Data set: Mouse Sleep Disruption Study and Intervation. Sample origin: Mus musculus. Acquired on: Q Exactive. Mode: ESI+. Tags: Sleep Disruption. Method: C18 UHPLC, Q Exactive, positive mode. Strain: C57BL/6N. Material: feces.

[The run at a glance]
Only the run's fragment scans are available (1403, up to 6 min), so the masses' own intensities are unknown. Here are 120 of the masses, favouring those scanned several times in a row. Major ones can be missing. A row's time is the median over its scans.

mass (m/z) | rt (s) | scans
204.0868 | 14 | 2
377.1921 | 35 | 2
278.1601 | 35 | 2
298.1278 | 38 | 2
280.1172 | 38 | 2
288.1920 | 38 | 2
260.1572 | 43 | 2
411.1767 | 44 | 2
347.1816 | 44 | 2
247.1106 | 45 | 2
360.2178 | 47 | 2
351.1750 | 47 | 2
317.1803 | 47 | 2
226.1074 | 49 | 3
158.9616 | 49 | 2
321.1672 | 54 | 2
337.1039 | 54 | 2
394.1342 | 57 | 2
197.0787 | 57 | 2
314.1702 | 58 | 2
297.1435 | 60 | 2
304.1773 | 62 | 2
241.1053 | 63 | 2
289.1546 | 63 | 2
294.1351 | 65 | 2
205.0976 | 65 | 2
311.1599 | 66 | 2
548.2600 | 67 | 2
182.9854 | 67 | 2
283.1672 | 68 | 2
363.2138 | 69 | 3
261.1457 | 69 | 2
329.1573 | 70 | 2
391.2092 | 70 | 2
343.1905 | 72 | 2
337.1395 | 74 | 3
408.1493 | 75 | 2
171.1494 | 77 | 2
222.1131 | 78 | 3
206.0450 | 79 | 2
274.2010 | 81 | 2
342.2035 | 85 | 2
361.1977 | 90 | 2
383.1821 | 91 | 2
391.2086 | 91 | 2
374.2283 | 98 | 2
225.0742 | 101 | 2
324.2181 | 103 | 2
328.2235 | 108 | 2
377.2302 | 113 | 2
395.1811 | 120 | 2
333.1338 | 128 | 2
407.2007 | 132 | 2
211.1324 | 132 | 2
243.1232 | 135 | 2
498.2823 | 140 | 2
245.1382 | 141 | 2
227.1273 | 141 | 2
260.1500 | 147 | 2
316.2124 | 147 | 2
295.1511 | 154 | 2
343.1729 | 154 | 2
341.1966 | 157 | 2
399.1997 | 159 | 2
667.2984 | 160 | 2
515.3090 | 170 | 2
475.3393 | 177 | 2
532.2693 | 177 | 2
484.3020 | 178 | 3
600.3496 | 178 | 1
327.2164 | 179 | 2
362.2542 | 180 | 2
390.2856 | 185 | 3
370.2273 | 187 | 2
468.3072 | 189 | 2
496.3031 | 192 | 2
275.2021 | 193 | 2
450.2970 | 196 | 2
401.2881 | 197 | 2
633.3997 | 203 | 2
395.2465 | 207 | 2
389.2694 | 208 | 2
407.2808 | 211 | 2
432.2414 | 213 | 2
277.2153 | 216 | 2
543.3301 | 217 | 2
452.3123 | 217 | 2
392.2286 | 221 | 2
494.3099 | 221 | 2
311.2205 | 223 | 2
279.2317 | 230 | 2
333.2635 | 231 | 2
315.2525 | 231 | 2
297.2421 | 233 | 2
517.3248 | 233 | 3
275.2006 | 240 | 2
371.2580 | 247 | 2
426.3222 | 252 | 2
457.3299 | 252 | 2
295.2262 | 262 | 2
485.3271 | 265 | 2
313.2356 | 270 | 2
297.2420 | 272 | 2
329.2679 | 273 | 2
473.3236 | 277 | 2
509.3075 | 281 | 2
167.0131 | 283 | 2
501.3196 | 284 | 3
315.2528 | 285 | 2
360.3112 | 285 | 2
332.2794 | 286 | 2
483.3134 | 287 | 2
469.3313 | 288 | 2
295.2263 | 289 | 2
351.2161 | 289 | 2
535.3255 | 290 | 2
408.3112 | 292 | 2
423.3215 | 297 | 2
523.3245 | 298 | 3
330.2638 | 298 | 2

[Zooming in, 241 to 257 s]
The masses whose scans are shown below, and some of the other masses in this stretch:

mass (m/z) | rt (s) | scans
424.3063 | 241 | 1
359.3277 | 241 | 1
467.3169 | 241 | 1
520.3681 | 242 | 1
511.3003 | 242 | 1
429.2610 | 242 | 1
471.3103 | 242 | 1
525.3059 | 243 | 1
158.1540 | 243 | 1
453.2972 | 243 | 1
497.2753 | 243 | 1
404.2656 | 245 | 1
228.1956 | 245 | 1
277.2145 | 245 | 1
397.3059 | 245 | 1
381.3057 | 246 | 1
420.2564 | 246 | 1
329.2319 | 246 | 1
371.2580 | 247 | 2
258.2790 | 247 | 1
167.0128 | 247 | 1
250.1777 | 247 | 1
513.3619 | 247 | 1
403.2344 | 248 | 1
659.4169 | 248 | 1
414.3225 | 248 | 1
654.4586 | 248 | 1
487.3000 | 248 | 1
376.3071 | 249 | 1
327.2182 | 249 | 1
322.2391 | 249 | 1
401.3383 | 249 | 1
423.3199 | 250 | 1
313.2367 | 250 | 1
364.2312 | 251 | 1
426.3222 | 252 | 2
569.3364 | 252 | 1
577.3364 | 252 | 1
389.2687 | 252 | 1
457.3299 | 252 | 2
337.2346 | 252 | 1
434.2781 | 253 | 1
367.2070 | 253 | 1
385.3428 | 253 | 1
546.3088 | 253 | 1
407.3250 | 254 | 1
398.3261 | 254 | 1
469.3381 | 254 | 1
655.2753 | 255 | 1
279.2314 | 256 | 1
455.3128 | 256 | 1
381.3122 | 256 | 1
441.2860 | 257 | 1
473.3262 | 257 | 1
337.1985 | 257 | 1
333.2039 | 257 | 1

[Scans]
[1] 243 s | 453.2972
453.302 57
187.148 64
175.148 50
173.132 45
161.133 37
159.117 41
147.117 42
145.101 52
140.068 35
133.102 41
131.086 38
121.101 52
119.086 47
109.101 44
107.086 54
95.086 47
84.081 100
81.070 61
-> Ranked ion formulas (unconfirmed): C24H41N2O6+, score 0.72. If right, neutral C24H40N2O6, [M+H]+. Assuming C24H41N2O6+: assigned product ions: 187.148 C14H19+, 175.148 C13H19+, 173.132 C13H17+, 161.133 C12H17+, 159.117 C12H15+, 147.117 C11H15+, 145.101 C11H13+, 131.086 C10H11+, 119.086 C9H11+, 109.101 C8H13+, 107.086 C8H11+, 95.086 C7H11+, 84.081 C5H10N+, 81.070 C6H9+.

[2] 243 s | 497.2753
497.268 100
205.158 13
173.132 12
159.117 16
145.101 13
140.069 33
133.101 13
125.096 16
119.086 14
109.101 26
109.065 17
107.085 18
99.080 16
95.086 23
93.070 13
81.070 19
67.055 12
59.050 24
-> Low-mass fragments fit 173.132 C13H17+, 159.117 C12H15+, 145.101 C11H13+, 119.086 C9H11+, 109.101 C8H13+, 107.085 C8H11+, 95.086 C7H11+, 93.070 C7H9+, 81.070 C6H9+, 67.055 C5H7+, 59.050 C3H7O+.

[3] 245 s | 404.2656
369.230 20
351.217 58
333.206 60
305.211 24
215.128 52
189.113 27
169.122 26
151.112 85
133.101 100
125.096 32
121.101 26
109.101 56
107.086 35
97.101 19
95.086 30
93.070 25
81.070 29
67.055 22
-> Best ion formula, uncertain: C20H38NO7+. This scan alone may not settle the call. Confidence 0.57.
Fragment ions: 67.055 = C5H7+; 81.070 = C6H9+; 93.070 = C7H9+; 95.086 = C7H11+; 97.101 = C7H13+; 107.086 = C8H11+; 109.101 = C8H13+; 125.096 = C8H13O+; 151.112 = C10H15O+; 169.122 = C10H17O2+; 189.113 = C9H17O4+; 215.128 = C11H19O4+; 305.211 = C19H29O3+; 333.206 = C20H29O4+; 351.217 = C20H31O5+ loss of 2 H2O + NH3; 369.230 = C20H33O6+ loss of H2O + NH3

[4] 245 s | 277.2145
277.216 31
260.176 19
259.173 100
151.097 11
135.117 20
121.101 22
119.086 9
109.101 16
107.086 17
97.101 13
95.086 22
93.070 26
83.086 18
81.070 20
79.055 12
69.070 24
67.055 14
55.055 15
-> Composition C18H29O2+; not identified further. Confidence 1.00. Class: Fatty Acyls.
Fragment ions: 55.055 = C4H7+; 67.055 = C5H7+; 69.070 = C5H9+; 79.055 = C6H7+; 81.070 = C6H9+; 83.086 = C6H11+; 93.070 = C7H9+; 95.086 = C7H11+; 97.101 = C7H13+; 107.086 = C8H11+; 109.101 = C8H13+; 119.086 = C9H11+; 135.117 = C10H15+; 277.216 = C18H29O2+ precursor

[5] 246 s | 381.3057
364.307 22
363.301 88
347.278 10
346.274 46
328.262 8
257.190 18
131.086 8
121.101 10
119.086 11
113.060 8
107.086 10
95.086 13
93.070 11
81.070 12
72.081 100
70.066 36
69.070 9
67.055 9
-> Low-mass fragments fit 131.086 C10H11+, 119.086 C9H11+, 107.086 C8H11+, 95.086 C7H11+, 93.070 C7H9+, 81.070 C6H9+, 72.081 C4H10N+, 70.066 C4H8N+, 69.070 C5H9+, 67.055 C5H7+.

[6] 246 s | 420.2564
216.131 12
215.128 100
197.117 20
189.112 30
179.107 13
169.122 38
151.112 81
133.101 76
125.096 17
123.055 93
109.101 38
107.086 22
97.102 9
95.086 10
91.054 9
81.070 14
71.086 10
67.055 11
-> Ion C20H38NO8+, likely [M+NH4]+ of C20H34O8; structure open. Confidence 0.92.
Fragment ions: 67.055 = C5H7+; 71.086 = C5H11+; 81.070 = C6H9+; 91.054 = C7H7+; 95.086 = C7H11+; 97.102 = C7H13+; 107.086 = C8H11+; 109.101 = C8H13+; 125.096 = C8H13O+; 151.112 = C10H15O+; 169.122 = C10H17O2+; 179.107 = C11H15O2+; 189.112 = C9H17O4+; 197.117 = C11H17O3+; 215.128 = C11H19O4+

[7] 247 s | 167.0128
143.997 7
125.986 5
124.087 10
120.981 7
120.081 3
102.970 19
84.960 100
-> Likely calcium adduct ion: CaC5H7N2O2+. Confidence 0.86.

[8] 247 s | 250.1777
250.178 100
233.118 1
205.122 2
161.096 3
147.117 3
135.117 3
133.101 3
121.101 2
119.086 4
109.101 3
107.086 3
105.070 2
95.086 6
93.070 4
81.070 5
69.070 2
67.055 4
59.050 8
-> [M+Na]+ of C13H25NO2; a weak lead is 13-aminotridec-8-enoic acid, NCCCCC=CCCCCCCC(=O)O or something close to it. Confidence 0.61. Class: Fatty Acyls. This ion alone may not settle the call.
Fragment ions: 59.050 = C3H7O+; 67.055 = C5H7+; 69.070 = C5H9+; 81.070 = C6H9+; 93.070 = C7H9+; 95.086 = C7H11+; 105.070 = C8H9+; 107.086 = C8H11+; 109.101 = C8H13+; 119.086 = C9H11+; 135.117 = C10H15+; 147.117 = C11H15+; 250.178 = C13H25NNaO2+ precursor

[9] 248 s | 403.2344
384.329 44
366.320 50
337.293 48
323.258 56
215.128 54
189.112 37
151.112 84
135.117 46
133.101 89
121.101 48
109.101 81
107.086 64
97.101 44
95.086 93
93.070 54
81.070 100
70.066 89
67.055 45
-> Low-mass fragments fit 135.117 C10H15+, 109.101 C8H13+, 107.086 C8H11+, 97.101 C7H13+, 95.086 C7H11+, 93.070 C7H9+, 81.070 C6H9+, 70.066 C4H8N+, 67.055 C5H7+.

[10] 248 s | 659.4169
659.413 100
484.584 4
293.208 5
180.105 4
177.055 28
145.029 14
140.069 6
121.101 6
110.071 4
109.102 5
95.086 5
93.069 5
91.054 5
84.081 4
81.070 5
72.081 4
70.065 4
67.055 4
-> Low-mass fragments fit 110.071 C5H8N3+, 109.102 C8H13+, 95.086 C7H11+, 93.069 C7H9+, 91.054 C7H7+, 84.081 C5H10N+, 81.070 C6H9+, 72.081 C4H10N+, 70.065 C4H8N+, 67.055 C5H7+.

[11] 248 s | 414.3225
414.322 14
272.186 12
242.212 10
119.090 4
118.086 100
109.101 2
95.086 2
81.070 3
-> Best ion formula, uncertain: C23H44NO5+. Confidence 0.88.
Fragment ions: 118.086 = C5H12NO2+; 242.212 = C14H28NO2+; 272.186 = C14H26NO4+; 414.322 = C23H44NO5+ precursor

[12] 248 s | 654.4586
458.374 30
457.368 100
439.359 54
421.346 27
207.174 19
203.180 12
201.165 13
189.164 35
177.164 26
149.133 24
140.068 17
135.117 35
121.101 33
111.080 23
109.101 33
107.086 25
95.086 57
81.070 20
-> Ion C36H64NO9+, likely [M+NH4]+ of C36H60O9; structure open. Confidence 0.94.
Fragment ions: 81.070 = C6H9+; 95.086 = C7H11+; 107.086 = C8H11+; 109.101 = C8H13+; 111.080 = C7H11O+; 135.117 = C10H15+; 149.133 = C11H17+; 177.164 = C13H21+; 189.164 = C14H21+; 201.165 = C15H21+; 203.180 = C15H23+; 207.174 = C14H23O+; 457.368 = C30H49O3+

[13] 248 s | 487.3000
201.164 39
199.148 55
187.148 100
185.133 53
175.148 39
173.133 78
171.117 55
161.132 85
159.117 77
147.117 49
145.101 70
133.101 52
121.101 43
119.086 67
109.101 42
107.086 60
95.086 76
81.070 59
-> Ranked ion formulas (unconfirmed): C28H43N2O3S+, score 0.12; C36H39O+, score 0.12. Low-mass fragments fit 173.133 C13H17+, 171.117 C13H15+, 161.132 C12H17+, 159.117 C12H15+, 147.117 C11H15+, 145.101 C11H13+, 119.086 C9H11+, 109.101 C8H13+, 107.086 C8H11+, 95.086 C7H11+, 81.070 C6H9+.

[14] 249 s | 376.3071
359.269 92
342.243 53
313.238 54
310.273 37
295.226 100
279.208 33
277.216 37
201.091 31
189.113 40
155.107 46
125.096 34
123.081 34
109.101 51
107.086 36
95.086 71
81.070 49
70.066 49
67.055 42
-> Composition C20H42NO5+; not identified further. Confidence 0.91. Class: Fatty Acyls. This scan alone may not settle the call.
Fragment ions: 67.055 = C5H7+; 81.070 = C6H9+; 95.086 = C7H11+; 107.086 = C8H11+; 109.101 = C8H13+; 123.081 = C8H11O+; 125.096 = C8H13O+; 155.107 = C9H15O2+; 189.113 = C9H17O4+; 277.216 = C18H29O2+; 295.226 = C18H31O3+; 310.273 = C19H36NO2+; 313.238 = C18H33O4+

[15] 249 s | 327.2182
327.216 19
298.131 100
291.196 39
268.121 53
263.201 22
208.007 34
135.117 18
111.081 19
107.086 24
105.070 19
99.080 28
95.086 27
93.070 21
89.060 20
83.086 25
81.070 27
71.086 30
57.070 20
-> Best ion formula, uncertain: C18H31O5+. This scan alone may not settle the call. Confidence 0.86.
Fragment ions: 57.070 = C4H9+; 71.086 = C5H11+; 81.070 = C6H9+; 83.086 = C6H11+; 93.070 = C7H9+; 95.086 = C7H11+; 99.080 = C6H11O+; 105.070 = C8H9+; 107.086 = C8H11+; 111.081 = C7H11O+; 135.117 = C10H15+; 263.201 = C17H27O2+ loss of CH2O2 + H2O; 291.196 = C18H27O3+ loss of 2 H2O; 327.216 = C18H31O5+ precursor

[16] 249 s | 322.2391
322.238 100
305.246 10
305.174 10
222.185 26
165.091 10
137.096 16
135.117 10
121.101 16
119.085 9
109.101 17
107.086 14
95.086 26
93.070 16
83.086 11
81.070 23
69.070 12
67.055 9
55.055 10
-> Best ion formula, uncertain: C19H32NO3+. Confidence 0.74.
Fragment ions: 55.055 = C4H7+; 67.055 = C5H7+; 69.070 = C5H9+; 81.070 = C6H9+; 83.086 = C6H11+; 93.070 = C7H9+; 95.086 = C7H11+; 107.086 = C8H11+; 109.101 = C8H13+; 119.085 = C9H11+; 135.117 = C10H15+; 137.096 = C9H13O+; 165.091 = C10H13O2+; 222.185 = C14H24NO+; 322.238 = C19H32NO3+ precursor

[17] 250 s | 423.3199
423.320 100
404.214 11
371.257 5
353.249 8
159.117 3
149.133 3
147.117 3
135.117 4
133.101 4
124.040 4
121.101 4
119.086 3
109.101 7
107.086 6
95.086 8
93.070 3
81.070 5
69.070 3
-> Ion C24H43N2O4+, likely [M+H]+ of C24H42N2O4; structure open. This scan alone may not settle the call. Confidence 0.75.
Fragment ions: 69.070 = C5H9+; 81.070 = C6H9+; 93.070 = C7H9+; 95.086 = C7H11+; 107.086 = C8H11+; 109.101 = C8H13+; 119.086 = C9H11+; 124.040 = C6H6NO2+; 135.117 = C10H15+; 147.117 = C11H15+; 149.133 = C11H17+; 159.117 = C12H15+; 423.320 = C24H43N2O4+ precursor

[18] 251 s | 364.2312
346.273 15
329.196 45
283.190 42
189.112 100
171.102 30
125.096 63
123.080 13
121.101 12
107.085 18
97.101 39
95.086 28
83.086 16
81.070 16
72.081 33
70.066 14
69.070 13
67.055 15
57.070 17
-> Composition C17H34NO7+; not identified further. Confidence 0.99.
Fragment ions: 57.070 = C4H9+; 67.055 = C5H7+; 69.070 = C5H9+; 81.070 = C6H9+; 83.086 = C6H11+; 95.086 = C7H11+; 97.101 = C7H13+; 107.085 = C8H11+; 123.080 = C8H11O+; 125.096 = C8H13O+; 171.102 = C9H15O3+; 189.112 = C9H17O4+; 283.190 = C16H27O4+; 329.196 = C17H29O6+ loss of H2O + NH3

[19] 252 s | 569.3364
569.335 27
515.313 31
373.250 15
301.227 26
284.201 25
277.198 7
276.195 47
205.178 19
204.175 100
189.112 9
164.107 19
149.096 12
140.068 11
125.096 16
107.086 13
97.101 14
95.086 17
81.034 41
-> Low-mass fragments fit 107.086 C8H11+, 97.101 C7H13+, 95.086 C7H11+.

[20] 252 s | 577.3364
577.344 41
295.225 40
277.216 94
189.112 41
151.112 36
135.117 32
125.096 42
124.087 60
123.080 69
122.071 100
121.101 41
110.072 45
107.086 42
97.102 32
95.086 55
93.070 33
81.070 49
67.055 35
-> Best ion formula, uncertain: C30H50NaO9+. This ion alone may not settle the call. Confidence 0.65.
Fragment ions: 67.055 = C5H7+; 81.070 = C6H9+; 93.070 = C7H9+; 95.086 = C7H11+; 97.102 = C7H13+; 107.086 = C8H11+; 123.080 = C8H11O+; 125.096 = C8H13O+; 135.117 = C10H15+; 151.112 = C10H15O+; 189.112 = C9H17O4+

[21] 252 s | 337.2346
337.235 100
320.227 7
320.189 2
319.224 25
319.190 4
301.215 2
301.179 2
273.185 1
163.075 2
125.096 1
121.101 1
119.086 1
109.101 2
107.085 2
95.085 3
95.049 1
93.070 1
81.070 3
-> Best ion formula, uncertain: C18H34NaO4+. Confidence 0.72.
Fragment ions: 81.070 = C6H9+; 93.070 = C7H9+; 95.049 = C6H7O+; 95.085 = C7H11+; 107.085 = C8H11+; 109.101 = C8H13+; 119.086 = C9H11+; 319.224 = C18H32NaO3+ loss of H2O; 337.235 = C18H34NaO4+ precursor

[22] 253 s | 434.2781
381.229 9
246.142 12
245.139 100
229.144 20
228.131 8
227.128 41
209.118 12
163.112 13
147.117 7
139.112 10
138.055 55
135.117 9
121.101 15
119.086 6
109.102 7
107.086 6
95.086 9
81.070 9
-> Composition C21H40NO8+; not identified further. Confidence 0.91.
Fragment ions: 81.070 = C6H9+; 95.086 = C7H11+; 107.086 = C8H11+; 109.102 = C8H13+; 119.086 = C9H11+; 135.117 = C10H15+; 139.112 = C9H15O+; 147.117 = C11H15+; 163.112 = C11H15O+; 209.118 = C12H17O3+; 227.128 = C12H19O4+; 229.144 = C12H21O4+; 245.139 = C12H21O5+; 381.229 = C21H33O6+ loss of 2 H2O + NH3

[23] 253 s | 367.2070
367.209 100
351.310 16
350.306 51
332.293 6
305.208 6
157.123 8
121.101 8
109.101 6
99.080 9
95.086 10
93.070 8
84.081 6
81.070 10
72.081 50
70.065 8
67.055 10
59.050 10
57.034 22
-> Low-mass fragments fit 109.101 C8H13+, 95.086 C7H11+, 93.070 C7H9+, 84.081 C5H10N+, 81.070 C6H9+, 72.081 C4H10N+, 70.065 C4H8N+, 67.055 C5H7+, 59.050 C3H7O+, 57.034 C3H5O+.

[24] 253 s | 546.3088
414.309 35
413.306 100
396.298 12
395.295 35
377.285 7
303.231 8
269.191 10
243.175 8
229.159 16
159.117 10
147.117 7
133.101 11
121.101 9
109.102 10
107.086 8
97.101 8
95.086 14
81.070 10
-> Best ion formula, uncertain: C27H48NO8S+.

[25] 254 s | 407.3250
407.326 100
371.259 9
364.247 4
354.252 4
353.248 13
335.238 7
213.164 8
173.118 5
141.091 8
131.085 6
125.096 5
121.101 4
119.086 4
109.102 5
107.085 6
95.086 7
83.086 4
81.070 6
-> Low-mass fragments fit 131.085 C10H11+, 119.086 C9H11+, 109.102 C8H13+, 107.085 C8H11+, 95.086 C7H11+, 83.086 C6H11+, 81.070 C6H9+.

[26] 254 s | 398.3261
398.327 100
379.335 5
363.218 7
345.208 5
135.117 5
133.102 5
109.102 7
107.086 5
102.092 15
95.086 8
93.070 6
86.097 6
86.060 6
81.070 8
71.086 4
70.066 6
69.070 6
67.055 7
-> Composition C23H44NO4+; not identified further. Confidence 0.97.
Fragment ions: 67.055 = C5H7+; 69.070 = C5H9+; 70.066 = C4H8N+; 71.086 = C5H11+; 81.070 = C6H9+; 86.060 = C4H8NO+; 86.097 = C5H12N+; 93.070 = C7H9+; 95.086 = C7H11+; 102.092 = C5H12NO+; 107.086 = C8H11+; 109.102 = C8H13+; 135.117 = C10H15+; 398.327 = C23H44NO4+ precursor

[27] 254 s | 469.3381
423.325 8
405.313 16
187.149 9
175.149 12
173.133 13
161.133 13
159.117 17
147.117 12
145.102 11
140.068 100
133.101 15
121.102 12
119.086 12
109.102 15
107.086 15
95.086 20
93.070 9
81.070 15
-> Ranked ion formulas (unconfirmed): C24H45N4O5+, score 0.11. Low-mass fragments fit 173.133 C13H17+, 161.133 C12H17+, 159.117 C12H15+, 147.117 C11H15+, 145.102 C11H13+, 119.086 C9H11+, 109.102 C8H13+, 107.086 C8H11+, 95.086 C7H11+, 93.070 C7H9+, 81.070 C6H9+.

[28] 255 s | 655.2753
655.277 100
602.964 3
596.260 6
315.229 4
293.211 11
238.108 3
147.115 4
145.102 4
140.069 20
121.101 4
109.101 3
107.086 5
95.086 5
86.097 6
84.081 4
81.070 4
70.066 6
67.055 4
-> Best ion formula, uncertain: C36H39N4O8+. This scan alone may not settle the call. Confidence 0.69.
Fragment ions: 67.055 = C5H7+; 70.066 = C4H8N+; 81.070 = C6H9+; 84.081 = C5H10N+; 86.097 = C5H12N+; 95.086 = C7H11+; 107.086 = C8H11+; 109.101 = C8H13+; 140.069 = C5H8N4O+•; 145.102 = C11H13+; 238.108 = C12H16NO4+; 293.211 = C18H29O3+; 596.260 = C34H36N4O6+•; 655.277 = C36H39N4O8+ precursor

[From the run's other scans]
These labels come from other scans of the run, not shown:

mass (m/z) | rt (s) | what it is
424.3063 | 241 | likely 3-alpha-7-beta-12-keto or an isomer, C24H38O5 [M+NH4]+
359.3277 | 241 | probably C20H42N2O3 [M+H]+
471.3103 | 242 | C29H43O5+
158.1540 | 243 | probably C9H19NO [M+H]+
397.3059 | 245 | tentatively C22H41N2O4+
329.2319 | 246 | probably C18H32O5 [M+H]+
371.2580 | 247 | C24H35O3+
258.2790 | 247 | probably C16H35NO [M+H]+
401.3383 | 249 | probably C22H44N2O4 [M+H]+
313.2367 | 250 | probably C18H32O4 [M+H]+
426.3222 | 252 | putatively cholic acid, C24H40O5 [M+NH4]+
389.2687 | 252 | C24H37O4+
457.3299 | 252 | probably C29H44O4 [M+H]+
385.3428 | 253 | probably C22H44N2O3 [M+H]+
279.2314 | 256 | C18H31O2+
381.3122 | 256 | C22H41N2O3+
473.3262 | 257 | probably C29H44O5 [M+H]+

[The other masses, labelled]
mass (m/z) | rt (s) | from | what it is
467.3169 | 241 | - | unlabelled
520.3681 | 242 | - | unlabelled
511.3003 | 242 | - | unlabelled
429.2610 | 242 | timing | probably [M+Na]+ of the molecule that gives 424.3063 (likely 3-alpha-7-beta-12-keto or an isomer)
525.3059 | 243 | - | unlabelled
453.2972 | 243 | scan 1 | unlabelled
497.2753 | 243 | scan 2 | unlabelled
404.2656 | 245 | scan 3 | tentatively C20H38NO7+
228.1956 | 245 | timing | probably [M+H]+ of the molecule that gives 250.1777 (tentatively 13-aminotridec-8-enoic acid or an isomer)
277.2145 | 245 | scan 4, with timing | probably [M+H-2H2O]+ of the molecule that gives 313.2367 (C18H32O4)
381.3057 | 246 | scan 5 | unlabelled
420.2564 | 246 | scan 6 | probably C20H34O8 [M+NH4]+
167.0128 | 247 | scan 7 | probably a calcium adduct ion
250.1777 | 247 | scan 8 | tentatively 13-aminotridec-8-enoic acid or an isomer, C13H25NO2 [M+Na]+
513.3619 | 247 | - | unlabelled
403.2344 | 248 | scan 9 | unlabelled
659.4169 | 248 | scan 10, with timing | probably [M+Na]+ of the molecule that gives 654.4586 (C36H60O9)
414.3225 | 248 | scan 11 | tentatively C23H44NO5+
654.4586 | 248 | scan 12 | probably C36H60O9 [M+NH4]+
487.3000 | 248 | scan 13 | unlabelled
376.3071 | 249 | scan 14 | probably C20H42NO5+
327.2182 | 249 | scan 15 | tentatively C18H31O5+
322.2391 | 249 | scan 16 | tentatively C19H32NO3+
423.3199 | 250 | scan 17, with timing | probably C24H42N2O4 [M+H]+, though it may just be [M+Na]+ of the molecule that gives 401.3383 (C22H44N2O4)
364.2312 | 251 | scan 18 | C17H34NO7+
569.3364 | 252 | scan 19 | unlabelled
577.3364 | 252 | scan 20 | tentatively C30H50NaO9+
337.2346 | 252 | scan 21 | tentatively C18H34NaO4+
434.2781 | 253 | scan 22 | C21H40NO8+
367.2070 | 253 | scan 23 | unlabelled
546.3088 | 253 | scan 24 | tentatively C27H48NO8S+
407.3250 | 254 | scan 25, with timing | probably [M+Na]+ of the molecule that gives 385.3428 (C22H44N2O3)
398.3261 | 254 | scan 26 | C23H44NO4+
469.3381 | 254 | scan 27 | unlabelled
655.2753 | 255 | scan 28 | tentatively C36H39N4O8+
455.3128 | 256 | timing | probably [M+H-H2O]+ of the molecule that gives 473.3262 (C29H44O5)
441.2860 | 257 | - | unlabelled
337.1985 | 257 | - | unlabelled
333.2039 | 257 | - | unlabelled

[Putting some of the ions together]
- At 241 s, 2 masses probably come from one molecule, likely 3-alpha-7-beta-12-keto or an isomer (C24H38O5): 424.3063 [M+NH4]+ and 429.2610 [M+Na]+.
- At 247 s, 2 masses probably come from one molecule, tentatively 13-aminotridec-8-enoic acid or an isomer (C13H25NO2): 250.1777 [M+Na]+ and 228.1956 [M+H]+.
- At 248 s, 2 masses probably come from one molecule, C36H60O9: 654.4586 [M+NH4]+ and 659.4169 [M+Na]+.
- At 250 s, 2 masses probably come from one molecule, C18H32O4: 313.2367 [M+H]+ and 277.2145 [M+H-2H2O]+.
- At 253 s, 2 masses probably come from one molecule, C22H44N2O3: 385.3428 [M+H]+ and 407.3250 [M+Na]+.
- At 257 s, 2 masses probably come from one molecule, C29H44O5: 473.3262 [M+H]+ and 455.3128 [M+H-H2O]+.